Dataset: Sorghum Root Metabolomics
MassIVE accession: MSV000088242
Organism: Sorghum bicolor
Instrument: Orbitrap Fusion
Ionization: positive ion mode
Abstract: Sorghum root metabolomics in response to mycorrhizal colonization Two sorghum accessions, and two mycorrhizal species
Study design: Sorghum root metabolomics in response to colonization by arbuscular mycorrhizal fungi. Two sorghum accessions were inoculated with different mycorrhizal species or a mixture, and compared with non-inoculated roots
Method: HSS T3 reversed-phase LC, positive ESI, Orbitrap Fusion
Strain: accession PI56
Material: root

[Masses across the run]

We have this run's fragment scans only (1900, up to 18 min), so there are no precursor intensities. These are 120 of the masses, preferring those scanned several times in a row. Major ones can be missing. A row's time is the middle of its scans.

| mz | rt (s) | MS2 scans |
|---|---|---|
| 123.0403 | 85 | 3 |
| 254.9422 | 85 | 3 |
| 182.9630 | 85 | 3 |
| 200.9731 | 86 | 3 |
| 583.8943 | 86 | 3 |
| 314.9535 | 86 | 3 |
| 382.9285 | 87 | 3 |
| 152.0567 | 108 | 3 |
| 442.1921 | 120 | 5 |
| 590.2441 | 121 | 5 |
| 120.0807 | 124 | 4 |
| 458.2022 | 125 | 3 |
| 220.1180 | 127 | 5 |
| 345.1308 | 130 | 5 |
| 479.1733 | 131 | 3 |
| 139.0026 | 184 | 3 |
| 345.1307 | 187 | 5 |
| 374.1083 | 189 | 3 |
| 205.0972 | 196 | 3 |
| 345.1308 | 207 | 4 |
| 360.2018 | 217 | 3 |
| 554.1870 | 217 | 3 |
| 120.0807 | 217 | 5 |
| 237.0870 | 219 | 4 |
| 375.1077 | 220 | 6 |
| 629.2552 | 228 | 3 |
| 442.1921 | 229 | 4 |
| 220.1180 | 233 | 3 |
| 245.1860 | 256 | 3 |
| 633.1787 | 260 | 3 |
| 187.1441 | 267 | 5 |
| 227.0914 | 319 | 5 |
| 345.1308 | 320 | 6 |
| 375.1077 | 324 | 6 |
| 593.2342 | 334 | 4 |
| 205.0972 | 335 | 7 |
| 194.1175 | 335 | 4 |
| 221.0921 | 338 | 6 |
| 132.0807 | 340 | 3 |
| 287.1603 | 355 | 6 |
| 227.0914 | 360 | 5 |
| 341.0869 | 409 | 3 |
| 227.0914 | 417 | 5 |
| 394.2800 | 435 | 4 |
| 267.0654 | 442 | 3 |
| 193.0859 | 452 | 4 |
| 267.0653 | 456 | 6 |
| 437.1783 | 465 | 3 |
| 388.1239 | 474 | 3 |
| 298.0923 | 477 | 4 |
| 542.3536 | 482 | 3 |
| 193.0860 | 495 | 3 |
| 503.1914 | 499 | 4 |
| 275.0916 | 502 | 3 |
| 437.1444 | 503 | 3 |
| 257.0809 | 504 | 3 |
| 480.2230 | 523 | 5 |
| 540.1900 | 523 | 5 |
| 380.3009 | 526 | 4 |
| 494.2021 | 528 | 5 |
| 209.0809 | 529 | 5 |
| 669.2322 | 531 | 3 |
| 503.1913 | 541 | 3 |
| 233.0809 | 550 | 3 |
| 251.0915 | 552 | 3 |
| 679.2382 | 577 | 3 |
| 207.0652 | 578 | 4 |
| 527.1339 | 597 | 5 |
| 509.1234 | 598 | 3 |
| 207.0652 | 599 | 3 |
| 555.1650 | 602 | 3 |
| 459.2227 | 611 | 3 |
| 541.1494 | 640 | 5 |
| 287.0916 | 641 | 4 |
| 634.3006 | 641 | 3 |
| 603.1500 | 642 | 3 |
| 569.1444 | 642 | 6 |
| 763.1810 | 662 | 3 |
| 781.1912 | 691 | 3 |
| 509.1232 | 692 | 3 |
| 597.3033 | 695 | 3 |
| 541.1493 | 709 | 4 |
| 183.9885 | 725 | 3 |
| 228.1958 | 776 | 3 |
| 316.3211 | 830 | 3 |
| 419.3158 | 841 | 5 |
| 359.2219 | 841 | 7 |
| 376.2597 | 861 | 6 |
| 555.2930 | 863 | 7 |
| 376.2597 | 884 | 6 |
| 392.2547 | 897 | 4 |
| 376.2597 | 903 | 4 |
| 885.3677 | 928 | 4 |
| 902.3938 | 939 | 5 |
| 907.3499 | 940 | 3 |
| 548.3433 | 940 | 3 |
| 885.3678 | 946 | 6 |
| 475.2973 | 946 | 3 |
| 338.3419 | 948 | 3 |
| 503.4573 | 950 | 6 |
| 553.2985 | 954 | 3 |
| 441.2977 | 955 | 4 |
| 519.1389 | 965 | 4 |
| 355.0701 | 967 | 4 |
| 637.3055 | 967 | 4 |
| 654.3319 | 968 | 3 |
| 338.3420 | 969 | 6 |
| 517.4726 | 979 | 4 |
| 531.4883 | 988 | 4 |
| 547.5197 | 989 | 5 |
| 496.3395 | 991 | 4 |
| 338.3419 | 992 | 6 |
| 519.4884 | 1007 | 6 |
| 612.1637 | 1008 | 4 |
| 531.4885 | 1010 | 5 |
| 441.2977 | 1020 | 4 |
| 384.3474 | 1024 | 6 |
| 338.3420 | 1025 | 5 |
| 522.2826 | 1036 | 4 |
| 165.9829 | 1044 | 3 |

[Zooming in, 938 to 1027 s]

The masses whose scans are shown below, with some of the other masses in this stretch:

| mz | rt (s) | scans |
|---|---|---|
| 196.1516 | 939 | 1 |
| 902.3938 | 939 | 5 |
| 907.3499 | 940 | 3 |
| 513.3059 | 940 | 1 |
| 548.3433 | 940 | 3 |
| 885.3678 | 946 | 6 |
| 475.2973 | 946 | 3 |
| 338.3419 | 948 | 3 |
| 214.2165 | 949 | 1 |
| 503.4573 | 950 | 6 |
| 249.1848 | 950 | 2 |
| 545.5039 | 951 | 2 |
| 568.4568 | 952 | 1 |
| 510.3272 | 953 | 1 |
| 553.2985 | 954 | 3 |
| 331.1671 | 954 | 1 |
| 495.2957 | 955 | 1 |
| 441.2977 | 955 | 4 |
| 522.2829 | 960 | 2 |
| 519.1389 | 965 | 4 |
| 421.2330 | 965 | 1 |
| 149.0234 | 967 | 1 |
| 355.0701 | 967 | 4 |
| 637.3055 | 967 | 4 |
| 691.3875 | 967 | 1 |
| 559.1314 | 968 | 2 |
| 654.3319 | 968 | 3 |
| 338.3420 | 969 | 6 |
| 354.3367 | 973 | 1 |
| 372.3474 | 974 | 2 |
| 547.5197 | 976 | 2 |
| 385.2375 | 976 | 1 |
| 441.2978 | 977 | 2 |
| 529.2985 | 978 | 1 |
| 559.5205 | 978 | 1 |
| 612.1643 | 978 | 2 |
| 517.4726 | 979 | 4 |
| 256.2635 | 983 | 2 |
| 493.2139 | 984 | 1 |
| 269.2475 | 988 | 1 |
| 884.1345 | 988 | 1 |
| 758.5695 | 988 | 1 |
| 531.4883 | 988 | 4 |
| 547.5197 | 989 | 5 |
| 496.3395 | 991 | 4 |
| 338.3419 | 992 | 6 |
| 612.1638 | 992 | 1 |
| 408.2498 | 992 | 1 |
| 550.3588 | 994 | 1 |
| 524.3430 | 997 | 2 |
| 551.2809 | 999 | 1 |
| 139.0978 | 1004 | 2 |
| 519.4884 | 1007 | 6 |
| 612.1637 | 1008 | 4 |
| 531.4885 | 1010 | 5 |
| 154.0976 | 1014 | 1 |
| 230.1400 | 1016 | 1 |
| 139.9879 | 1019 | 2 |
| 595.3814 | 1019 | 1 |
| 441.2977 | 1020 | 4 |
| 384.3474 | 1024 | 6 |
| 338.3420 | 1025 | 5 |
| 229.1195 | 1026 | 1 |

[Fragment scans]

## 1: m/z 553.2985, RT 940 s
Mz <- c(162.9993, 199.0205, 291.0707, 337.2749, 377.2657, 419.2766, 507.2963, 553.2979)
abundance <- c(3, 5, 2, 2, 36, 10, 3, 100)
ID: Likely formula C27H46O10 ([M+Na]+, ion C27H46NaO10+). Confidence 0.97.
Ranked candidates for C27H46O10 [M+Na]+:
  CCCCCC=CCC=CCCCCCCCC(=O)OCC(O)COC1OC(C(=O)O)C(O)C(O)C1O 20%
  none of these 80%
Peak formulas, by exact mass:
  553.2979: C27H46NaO10+ precursor
  419.2766: C23H40NaO5+
  377.2657: C21H38NaO4+
  291.0707: C11H15O9+
  199.0205: C6H8NaO6+
  162.9993: C6H4NaO4+

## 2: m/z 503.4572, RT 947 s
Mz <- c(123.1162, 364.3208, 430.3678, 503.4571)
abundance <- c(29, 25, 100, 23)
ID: Level 4: C32H58N2O2 | [M+H]+.
Peak formulas, by exact mass:
  503.4571: C32H59N2O2+ precursor
  430.3678: C28H48NO2+ loss of C4H11N
  364.3208: C23H42NO2+
  123.1162: C9H15+

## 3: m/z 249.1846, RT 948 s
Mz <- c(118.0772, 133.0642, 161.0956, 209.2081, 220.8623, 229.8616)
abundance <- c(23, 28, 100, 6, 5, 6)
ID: Likely formula C16H24O2 ([M+H]+, ion C16H25O2+). Confidence 0.86.
Peak formulas, by exact mass:
  161.0956: C11H13O+ loss of C5H12O
  133.0642: C9H9O+
  118.0772: C9H10+•

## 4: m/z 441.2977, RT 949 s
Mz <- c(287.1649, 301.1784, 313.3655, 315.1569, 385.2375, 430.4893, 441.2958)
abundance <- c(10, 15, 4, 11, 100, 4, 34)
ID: Best ion formula, uncertain: C26H42NaO4+. This scan alone may not settle the call.

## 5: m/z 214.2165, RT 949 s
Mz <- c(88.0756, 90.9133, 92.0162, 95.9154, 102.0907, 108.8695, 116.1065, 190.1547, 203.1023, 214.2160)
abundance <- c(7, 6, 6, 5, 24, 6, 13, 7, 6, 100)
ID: Likely formula C13H27NO ([M+H]+, ion C13H28NO+). Confidence 0.88.
Ranked candidates for C13H27NO [M+H]+:
  Tridecanamide, CCCCCCCCCCCCC(N)=O 17%
  N-(9-methyldecyl)acetamide, CC(=O)NCCCCCCCCC(C)C 14%
  N-methyldodecanamide, CCCCCCCCCCCC(=O)NC 5%
  N-undecylacetamide, CCCCCCCCCCCNC(C)=O (in silico) 4%
  none of these 60%
Peak formulas, by exact mass:
  214.2160: C13H28NO+ precursor
  116.1065: C6H14NO+ loss of C7H14
  102.0907: C5H12NO+
  88.0756: C4H10NO+

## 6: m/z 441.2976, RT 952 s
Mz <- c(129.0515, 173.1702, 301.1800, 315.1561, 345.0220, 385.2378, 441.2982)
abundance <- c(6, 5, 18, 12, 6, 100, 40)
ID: Best ion formula, uncertain: C26H42NaO4+. This scan alone may not settle the call.

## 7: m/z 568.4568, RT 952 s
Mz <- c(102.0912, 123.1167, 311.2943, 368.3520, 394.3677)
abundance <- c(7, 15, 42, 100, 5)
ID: Likely formula C33H61NO6 ([M+H]+, ion C33H62NO6+). Confidence 0.97.
Ranked candidates for C33H61NO6 [M+H]+:
  CCCCCCCCCCCCCCCCCC(=O)OCCN1C(C)(C)CC(OC(=O)CCC(=O)O)CC1(C)C (in silico) 22%
  none of these 78%
Peak formulas, by exact mass:
  394.3677: C25H48NO2+
  368.3520: C23H46NO2+
  311.2943: C20H39O2+
  123.1167: C9H15+
  102.0912: C5H12NO+

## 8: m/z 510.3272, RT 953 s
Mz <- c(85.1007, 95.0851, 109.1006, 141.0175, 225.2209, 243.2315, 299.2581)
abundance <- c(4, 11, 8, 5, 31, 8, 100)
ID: Likely formula C24H44O10 ([M+NH4]+, ion C24H48NO10+). Confidence 0.99.
Ranked candidates for C24H44O10 [M+NH4]+:
  CCCCCCCCCCCCCCC(=O)OCC(O)COC1OC(C(=O)O)C(O)C(O)C1O (in silico) 13%
  CCCCCCCCCCCCCCC(=O)OCC(CO)OC1OC(C(=O)O)C(O)C(O)C1O (in silico) 4%
  none of these 83%
Peak formulas, by exact mass:
  299.2581: C18H35O3+
  243.2315: C15H31O2+
  225.2209: C15H29O+
  141.0175: C6H5O4+
  109.1006: C8H13+
  95.0851: C7H11+
  85.1007: C6H13+

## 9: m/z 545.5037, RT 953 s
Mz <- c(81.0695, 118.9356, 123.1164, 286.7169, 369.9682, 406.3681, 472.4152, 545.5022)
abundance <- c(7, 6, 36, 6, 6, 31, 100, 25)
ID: Small ions: 123.1164 C9H15+, 81.0695 C6H9+.

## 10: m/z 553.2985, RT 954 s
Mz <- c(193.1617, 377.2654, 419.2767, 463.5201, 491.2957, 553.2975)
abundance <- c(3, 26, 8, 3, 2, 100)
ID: Best ion formula, uncertain: C27H46NaO10+. Confidence 0.81.
Peak formulas, by exact mass:
  553.2975: C27H46NaO10+ precursor
  491.2957: C26H44NaO7+ loss of CH2O3
  419.2767: C23H40NaO5+
  377.2654: C21H38NaO4+

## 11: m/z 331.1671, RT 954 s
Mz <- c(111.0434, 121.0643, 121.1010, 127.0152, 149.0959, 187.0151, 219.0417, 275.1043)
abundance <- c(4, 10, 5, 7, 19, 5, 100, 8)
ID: Likely formula C16H27O5P ([M+H]+, ion C16H28O5P+). Confidence 0.99. Likely class: Organic phosphoric acids and derivatives.
Ranked candidates for C16H27O5P [M+H]+:
  (3,5-ditert-butyl-4-hydroxyphenyl) dimethyl phosphate, COP(=O)(OC)Oc1cc(C(C)(C)C)c(O)c(C(C)(C)C)c1 50%
  none of these 50%
Peak formulas, by exact mass:
  275.1043: C12H20O5P+ loss of C4H8
  219.0417: C8H12O5P+
  187.0151: C7H8O4P+
  149.0959: C10H13O+
  127.0152: C2H8O4P+
  121.1010: C9H13+
  121.0643: C8H9O+
  111.0434: C6H7O2+

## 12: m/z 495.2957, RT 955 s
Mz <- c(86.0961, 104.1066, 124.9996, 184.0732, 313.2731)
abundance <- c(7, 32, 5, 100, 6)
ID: Small ions: 104.1066 C5H14NO+, 86.0961 C5H12N+.

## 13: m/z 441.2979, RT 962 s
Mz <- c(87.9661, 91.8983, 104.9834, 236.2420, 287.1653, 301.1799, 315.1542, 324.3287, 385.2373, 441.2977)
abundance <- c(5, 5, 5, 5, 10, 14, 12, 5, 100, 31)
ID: The ion is C26H42NaO4+. This scan alone may not settle the call.

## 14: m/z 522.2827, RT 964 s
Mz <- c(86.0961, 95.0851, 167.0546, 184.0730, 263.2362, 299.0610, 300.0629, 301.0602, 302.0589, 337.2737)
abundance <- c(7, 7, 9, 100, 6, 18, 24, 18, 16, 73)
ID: Likely formula C24H44NO9P ([M+H]+, ion C24H45NO9P+). Confidence 0.91.
Peak formulas, by exact mass:
  263.2362: C18H31O+
  184.0730: C5H15NO4P+
  167.0546: C5H11O6+
  95.0851: C7H11+
  86.0961: C5H12N+

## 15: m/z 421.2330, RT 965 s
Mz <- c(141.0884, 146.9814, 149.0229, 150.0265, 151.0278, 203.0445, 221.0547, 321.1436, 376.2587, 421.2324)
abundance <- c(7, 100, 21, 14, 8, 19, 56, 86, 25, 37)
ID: Likely formula C18H39O7P ([M+Na]+, ion C18H39NaO7P+). Confidence 0.98.
Ranked candidates for C18H39O7P [M+Na]+:
  Tri(butoxyethyl)phosphate, CCCCOCCOP(=O)(OCCOCCCC)OCCOCCCC 17%
  none of these 83%
Peak formulas, by exact mass:
  421.2324: C18H39NaO7P+ precursor
  321.1436: C12H27NaO6P+
  221.0547: C6H15NaO5P+
  203.0445: C6H13NaO4P+
  146.9814: C2H5NaO4P+
  141.0884: C6H14NaO2+

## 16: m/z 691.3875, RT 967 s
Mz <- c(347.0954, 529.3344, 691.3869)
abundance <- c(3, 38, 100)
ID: Likely formula C32H60O14 ([M+Na]+, ion C32H60NaO14+). Confidence 0.72. Likely class: Glycerolipids.
Peak formulas, by exact mass:
  691.3869: C32H60NaO14+ precursor
  347.0954: C14H19O10+

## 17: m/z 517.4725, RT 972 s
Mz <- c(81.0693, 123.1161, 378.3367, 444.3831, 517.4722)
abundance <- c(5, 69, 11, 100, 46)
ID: Ion C33H61N2O2+; neutral C33H60N2O2, RDBE 5; structure open.
Peak formulas, by exact mass:
  517.4722: C33H61N2O2+ precursor
  444.3831: C29H50NO2+ loss of C4H11N
  123.1161: C9H15+
  81.0693: C6H9+

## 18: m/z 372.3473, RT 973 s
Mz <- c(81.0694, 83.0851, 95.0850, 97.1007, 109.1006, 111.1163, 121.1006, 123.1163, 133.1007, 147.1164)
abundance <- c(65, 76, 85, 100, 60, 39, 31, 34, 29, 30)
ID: The ion is C22H46NO3+. Confidence 1.00.
Peak formulas, by exact mass:
  147.1164: C11H15+
  133.1007: C10H13+
  123.1163: C9H15+
  121.1006: C9H13+
  111.1163: C8H15+
  109.1006: C8H13+
  97.1007: C7H13+
  95.0850: C7H11+
  83.0851: C6H11+
  81.0694: C6H9+

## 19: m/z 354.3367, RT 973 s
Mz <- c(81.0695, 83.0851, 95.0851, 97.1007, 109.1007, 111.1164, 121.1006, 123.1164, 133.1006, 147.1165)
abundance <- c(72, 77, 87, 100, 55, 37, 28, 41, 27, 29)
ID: The ion is C22H44NO2+. Confidence 0.96.
Peak formulas, by exact mass:
  147.1165: C11H15+
  133.1006: C10H13+
  123.1164: C9H15+
  121.1006: C9H13+
  111.1164: C8H15+
  109.1007: C8H13+
  97.1007: C7H13+
  95.0851: C7H11+
  83.0851: C6H11+
  81.0695: C6H9+

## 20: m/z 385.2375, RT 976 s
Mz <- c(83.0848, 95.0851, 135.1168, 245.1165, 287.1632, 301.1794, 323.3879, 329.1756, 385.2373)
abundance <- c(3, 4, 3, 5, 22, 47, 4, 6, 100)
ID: Best ion formula, uncertain: C24H33O4+. Confidence 0.88.
Peak formulas, by exact mass:
  385.2373: C24H33O4+ precursor
  301.1794: C19H25O3+ loss of C5H8O
  287.1632: C18H23O3+ loss of C6H10O
  245.1165: C15H17O3+
  135.1168: C10H15+
  95.0851: C7H11+
  83.0848: C6H11+

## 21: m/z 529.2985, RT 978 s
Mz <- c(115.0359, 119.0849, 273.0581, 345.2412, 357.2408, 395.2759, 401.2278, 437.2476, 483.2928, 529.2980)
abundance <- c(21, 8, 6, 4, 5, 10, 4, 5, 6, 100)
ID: Likely formula C25H46O10 ([M+Na]+, ion C25H46NaO10+). Confidence 0.98.
Peak formulas, by exact mass:
  529.2980: C25H46NaO10+ precursor
  483.2928: C24H44NaO8+ loss of CH2O2
  395.2759: C21H40NaO5+
  357.2408: C23H33O3+
  345.2412: C22H33O3+
  273.0581: C9H14NaO8+
  119.0849: C9H11+
  115.0359: C3H8NaO3+

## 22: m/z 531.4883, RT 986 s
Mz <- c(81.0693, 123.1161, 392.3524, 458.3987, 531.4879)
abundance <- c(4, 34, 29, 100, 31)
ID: Formula candidates: C34H63N2O2+ 0.74. If right, neutral C34H62N2O2, [M+H]+. If C34H63N2O2+: fragments: 458.3987 C30H52NO2+, 123.1161 C9H15+, 81.0693 C6H9+.

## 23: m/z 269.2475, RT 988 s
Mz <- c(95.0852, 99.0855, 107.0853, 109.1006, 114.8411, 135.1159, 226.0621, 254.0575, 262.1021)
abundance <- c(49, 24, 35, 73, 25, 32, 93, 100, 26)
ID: Small ions: 109.1006 C8H13+, 95.0852 C7H11+.

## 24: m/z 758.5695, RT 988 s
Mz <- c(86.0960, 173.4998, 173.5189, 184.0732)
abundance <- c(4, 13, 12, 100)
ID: [M+H]+ of PC 34:2, C42H80NO8P. Confidence 0.94.
Peak formulas, by exact mass:
  184.0732: C5H15NO4P+
  86.0960: C5H12N+

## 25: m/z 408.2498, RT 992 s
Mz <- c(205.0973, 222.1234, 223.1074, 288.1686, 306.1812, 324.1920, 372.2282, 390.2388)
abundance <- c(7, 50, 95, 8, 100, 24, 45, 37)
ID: Best ion formula, uncertain: C21H34N3O5+. Confidence 0.83.
Peak formulas, by exact mass:
  324.1920: C18H28O5+•
  306.1812: C16H24N3O3+
  223.1074: C11H15N2O3+
  222.1234: C11H16N3O2+
  205.0973: C11H13N2O2+

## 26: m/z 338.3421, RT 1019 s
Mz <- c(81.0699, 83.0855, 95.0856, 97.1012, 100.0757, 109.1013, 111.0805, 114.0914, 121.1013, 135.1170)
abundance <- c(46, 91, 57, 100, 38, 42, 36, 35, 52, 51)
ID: Likely formula C22H43NO ([M+H]+, ion C22H44NO+). Confidence 0.97.
Peak formulas, by exact mass:
  135.1170: C10H15+
  121.1013: C9H13+
  114.0914: C6H12NO+
  111.0805: C7H11O+
  109.1013: C8H13+
  100.0757: C5H10NO+
  97.1012: C7H13+
  95.0856: C7H11+
  83.0855: C6H11+
  81.0699: C6H9+

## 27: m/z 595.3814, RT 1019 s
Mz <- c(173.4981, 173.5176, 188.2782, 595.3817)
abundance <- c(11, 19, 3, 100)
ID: The ion is C31H56NaO9+. This ion alone may not settle the call.

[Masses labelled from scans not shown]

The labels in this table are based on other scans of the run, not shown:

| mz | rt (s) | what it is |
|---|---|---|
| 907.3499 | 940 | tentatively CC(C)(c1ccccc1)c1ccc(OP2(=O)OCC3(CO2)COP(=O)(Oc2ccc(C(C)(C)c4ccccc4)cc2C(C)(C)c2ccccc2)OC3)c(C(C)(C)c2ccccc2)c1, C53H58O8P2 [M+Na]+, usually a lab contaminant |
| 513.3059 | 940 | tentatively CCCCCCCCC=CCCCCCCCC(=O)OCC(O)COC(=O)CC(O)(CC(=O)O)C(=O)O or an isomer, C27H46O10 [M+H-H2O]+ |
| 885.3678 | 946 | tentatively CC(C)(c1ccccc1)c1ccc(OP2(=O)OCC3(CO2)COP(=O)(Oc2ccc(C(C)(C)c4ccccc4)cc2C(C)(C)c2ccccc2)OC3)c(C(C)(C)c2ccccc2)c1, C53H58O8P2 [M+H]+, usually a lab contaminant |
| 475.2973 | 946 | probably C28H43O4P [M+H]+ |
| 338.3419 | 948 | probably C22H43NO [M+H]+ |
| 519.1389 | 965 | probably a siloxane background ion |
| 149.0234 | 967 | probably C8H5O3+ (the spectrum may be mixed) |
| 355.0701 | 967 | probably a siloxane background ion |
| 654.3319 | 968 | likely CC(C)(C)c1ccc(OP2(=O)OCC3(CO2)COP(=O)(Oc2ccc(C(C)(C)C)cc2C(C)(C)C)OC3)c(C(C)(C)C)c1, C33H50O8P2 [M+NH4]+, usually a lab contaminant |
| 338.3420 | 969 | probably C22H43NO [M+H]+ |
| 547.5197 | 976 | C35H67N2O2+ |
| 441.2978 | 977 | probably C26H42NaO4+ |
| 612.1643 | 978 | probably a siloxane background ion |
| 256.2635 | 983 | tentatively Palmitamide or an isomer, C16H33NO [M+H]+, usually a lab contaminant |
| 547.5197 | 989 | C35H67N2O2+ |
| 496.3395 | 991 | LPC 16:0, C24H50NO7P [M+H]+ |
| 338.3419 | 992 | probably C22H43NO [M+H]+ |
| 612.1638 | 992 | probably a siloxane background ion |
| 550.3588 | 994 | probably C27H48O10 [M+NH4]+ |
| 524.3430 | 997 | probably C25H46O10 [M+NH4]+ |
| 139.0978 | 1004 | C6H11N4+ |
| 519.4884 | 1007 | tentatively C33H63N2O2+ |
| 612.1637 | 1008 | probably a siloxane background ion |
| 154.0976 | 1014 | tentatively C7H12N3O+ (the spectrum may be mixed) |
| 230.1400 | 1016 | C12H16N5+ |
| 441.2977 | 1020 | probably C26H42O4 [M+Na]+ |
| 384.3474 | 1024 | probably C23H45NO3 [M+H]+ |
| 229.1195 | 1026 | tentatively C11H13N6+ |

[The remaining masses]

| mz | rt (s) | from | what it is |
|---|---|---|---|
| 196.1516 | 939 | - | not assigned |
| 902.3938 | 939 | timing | probably [M+NH4]+ of the molecule that gives 907.3499 (C53H58O8P2), usually a lab contaminant |
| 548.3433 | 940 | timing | probably [M+NH4]+ of the molecule that gives 513.3059 (C27H46O10) |
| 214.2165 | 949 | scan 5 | probably C13H27NO [M+H]+ |
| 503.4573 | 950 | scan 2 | probably C32H58N2O2 [M+H]+ |
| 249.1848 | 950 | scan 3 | probably C16H24O2 [M+H]+ |
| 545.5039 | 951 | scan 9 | not assigned |
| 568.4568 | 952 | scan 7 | probably C33H61NO6 [M+H]+ |
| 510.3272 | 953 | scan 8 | probably C24H44O10 [M+NH4]+ |
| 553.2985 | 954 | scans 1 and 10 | probably C27H46O10 [M+Na]+ |
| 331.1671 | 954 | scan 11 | probably C16H27O5P [M+H]+ |
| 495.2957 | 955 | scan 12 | not assigned |
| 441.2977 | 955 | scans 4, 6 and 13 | tentatively C26H42NaO4+ |
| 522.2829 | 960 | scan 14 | probably C24H44NO9P [M+H]+ |
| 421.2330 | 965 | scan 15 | probably C18H39O7P [M+Na]+ |
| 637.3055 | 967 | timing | probably [M+H]+ of the molecule that gives 654.3319 (C33H50O8P2), usually a lab contaminant |
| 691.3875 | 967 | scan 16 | probably C32H60O14 [M+Na]+ |
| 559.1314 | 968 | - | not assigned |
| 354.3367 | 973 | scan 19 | C22H44NO2+ |
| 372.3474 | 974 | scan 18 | C22H46NO3+ |
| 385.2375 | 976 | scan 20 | tentatively C24H33O4+ |
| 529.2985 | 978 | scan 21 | probably C25H46O10 [M+Na]+ |
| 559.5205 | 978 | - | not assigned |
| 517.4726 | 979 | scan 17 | C33H61N2O2+ |
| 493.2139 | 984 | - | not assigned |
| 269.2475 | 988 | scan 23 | not assigned |
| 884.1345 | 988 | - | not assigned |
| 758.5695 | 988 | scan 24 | PC 34:2, C42H80NO8P [M+H]+ |
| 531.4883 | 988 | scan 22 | not assigned |
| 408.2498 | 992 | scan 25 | tentatively C21H34N3O5+ |
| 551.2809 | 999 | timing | probably [M+2Na-H]+ of the molecule that gives 524.3430 (C25H46O10) |
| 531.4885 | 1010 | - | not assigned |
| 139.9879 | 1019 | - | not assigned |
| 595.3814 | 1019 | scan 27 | probably C31H56NaO9+ |
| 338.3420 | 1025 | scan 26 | probably C22H43NO [M+H]+ |

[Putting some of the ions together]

- At 940 s, 2 masses probably come from one molecule, tentatively CC(C)(c1ccccc1)c1ccc(OP2(=O)OCC3(CO2)COP(=O)(Oc2ccc(C(C)(C)c4ccccc4)cc2C(C)(C)c2ccccc2)OC3)c(C(C)(C)c2ccccc2)c1 (C53H58O8P2), usually a lab contaminant: 907.3499 [M+Na]+ and 902.3938 [M+NH4]+.
- At 940 s, 2 masses probably come from one molecule, tentatively CCCCCCCCC=CCCCCCCCC(=O)OCC(O)COC(=O)CC(O)(CC(=O)O)C(=O)O or an isomer (C27H46O10): 513.3059 [M+H-H2O]+ and 548.3433 [M+NH4]+.
- At 968 s, 2 masses probably come from one molecule, likely CC(C)(C)c1ccc(OP2(=O)OCC3(CO2)COP(=O)(Oc2ccc(C(C)(C)C)cc2C(C)(C)C)OC3)c(C(C)(C)C)c1 (C33H50O8P2), usually a lab contaminant: 654.3319 [M+NH4]+ and 637.3055 [M+H]+.
- At 997 s, 2 masses probably come from one molecule, C25H46O10: 524.3430 [M+NH4]+ and 551.2809 [M+2Na-H]+.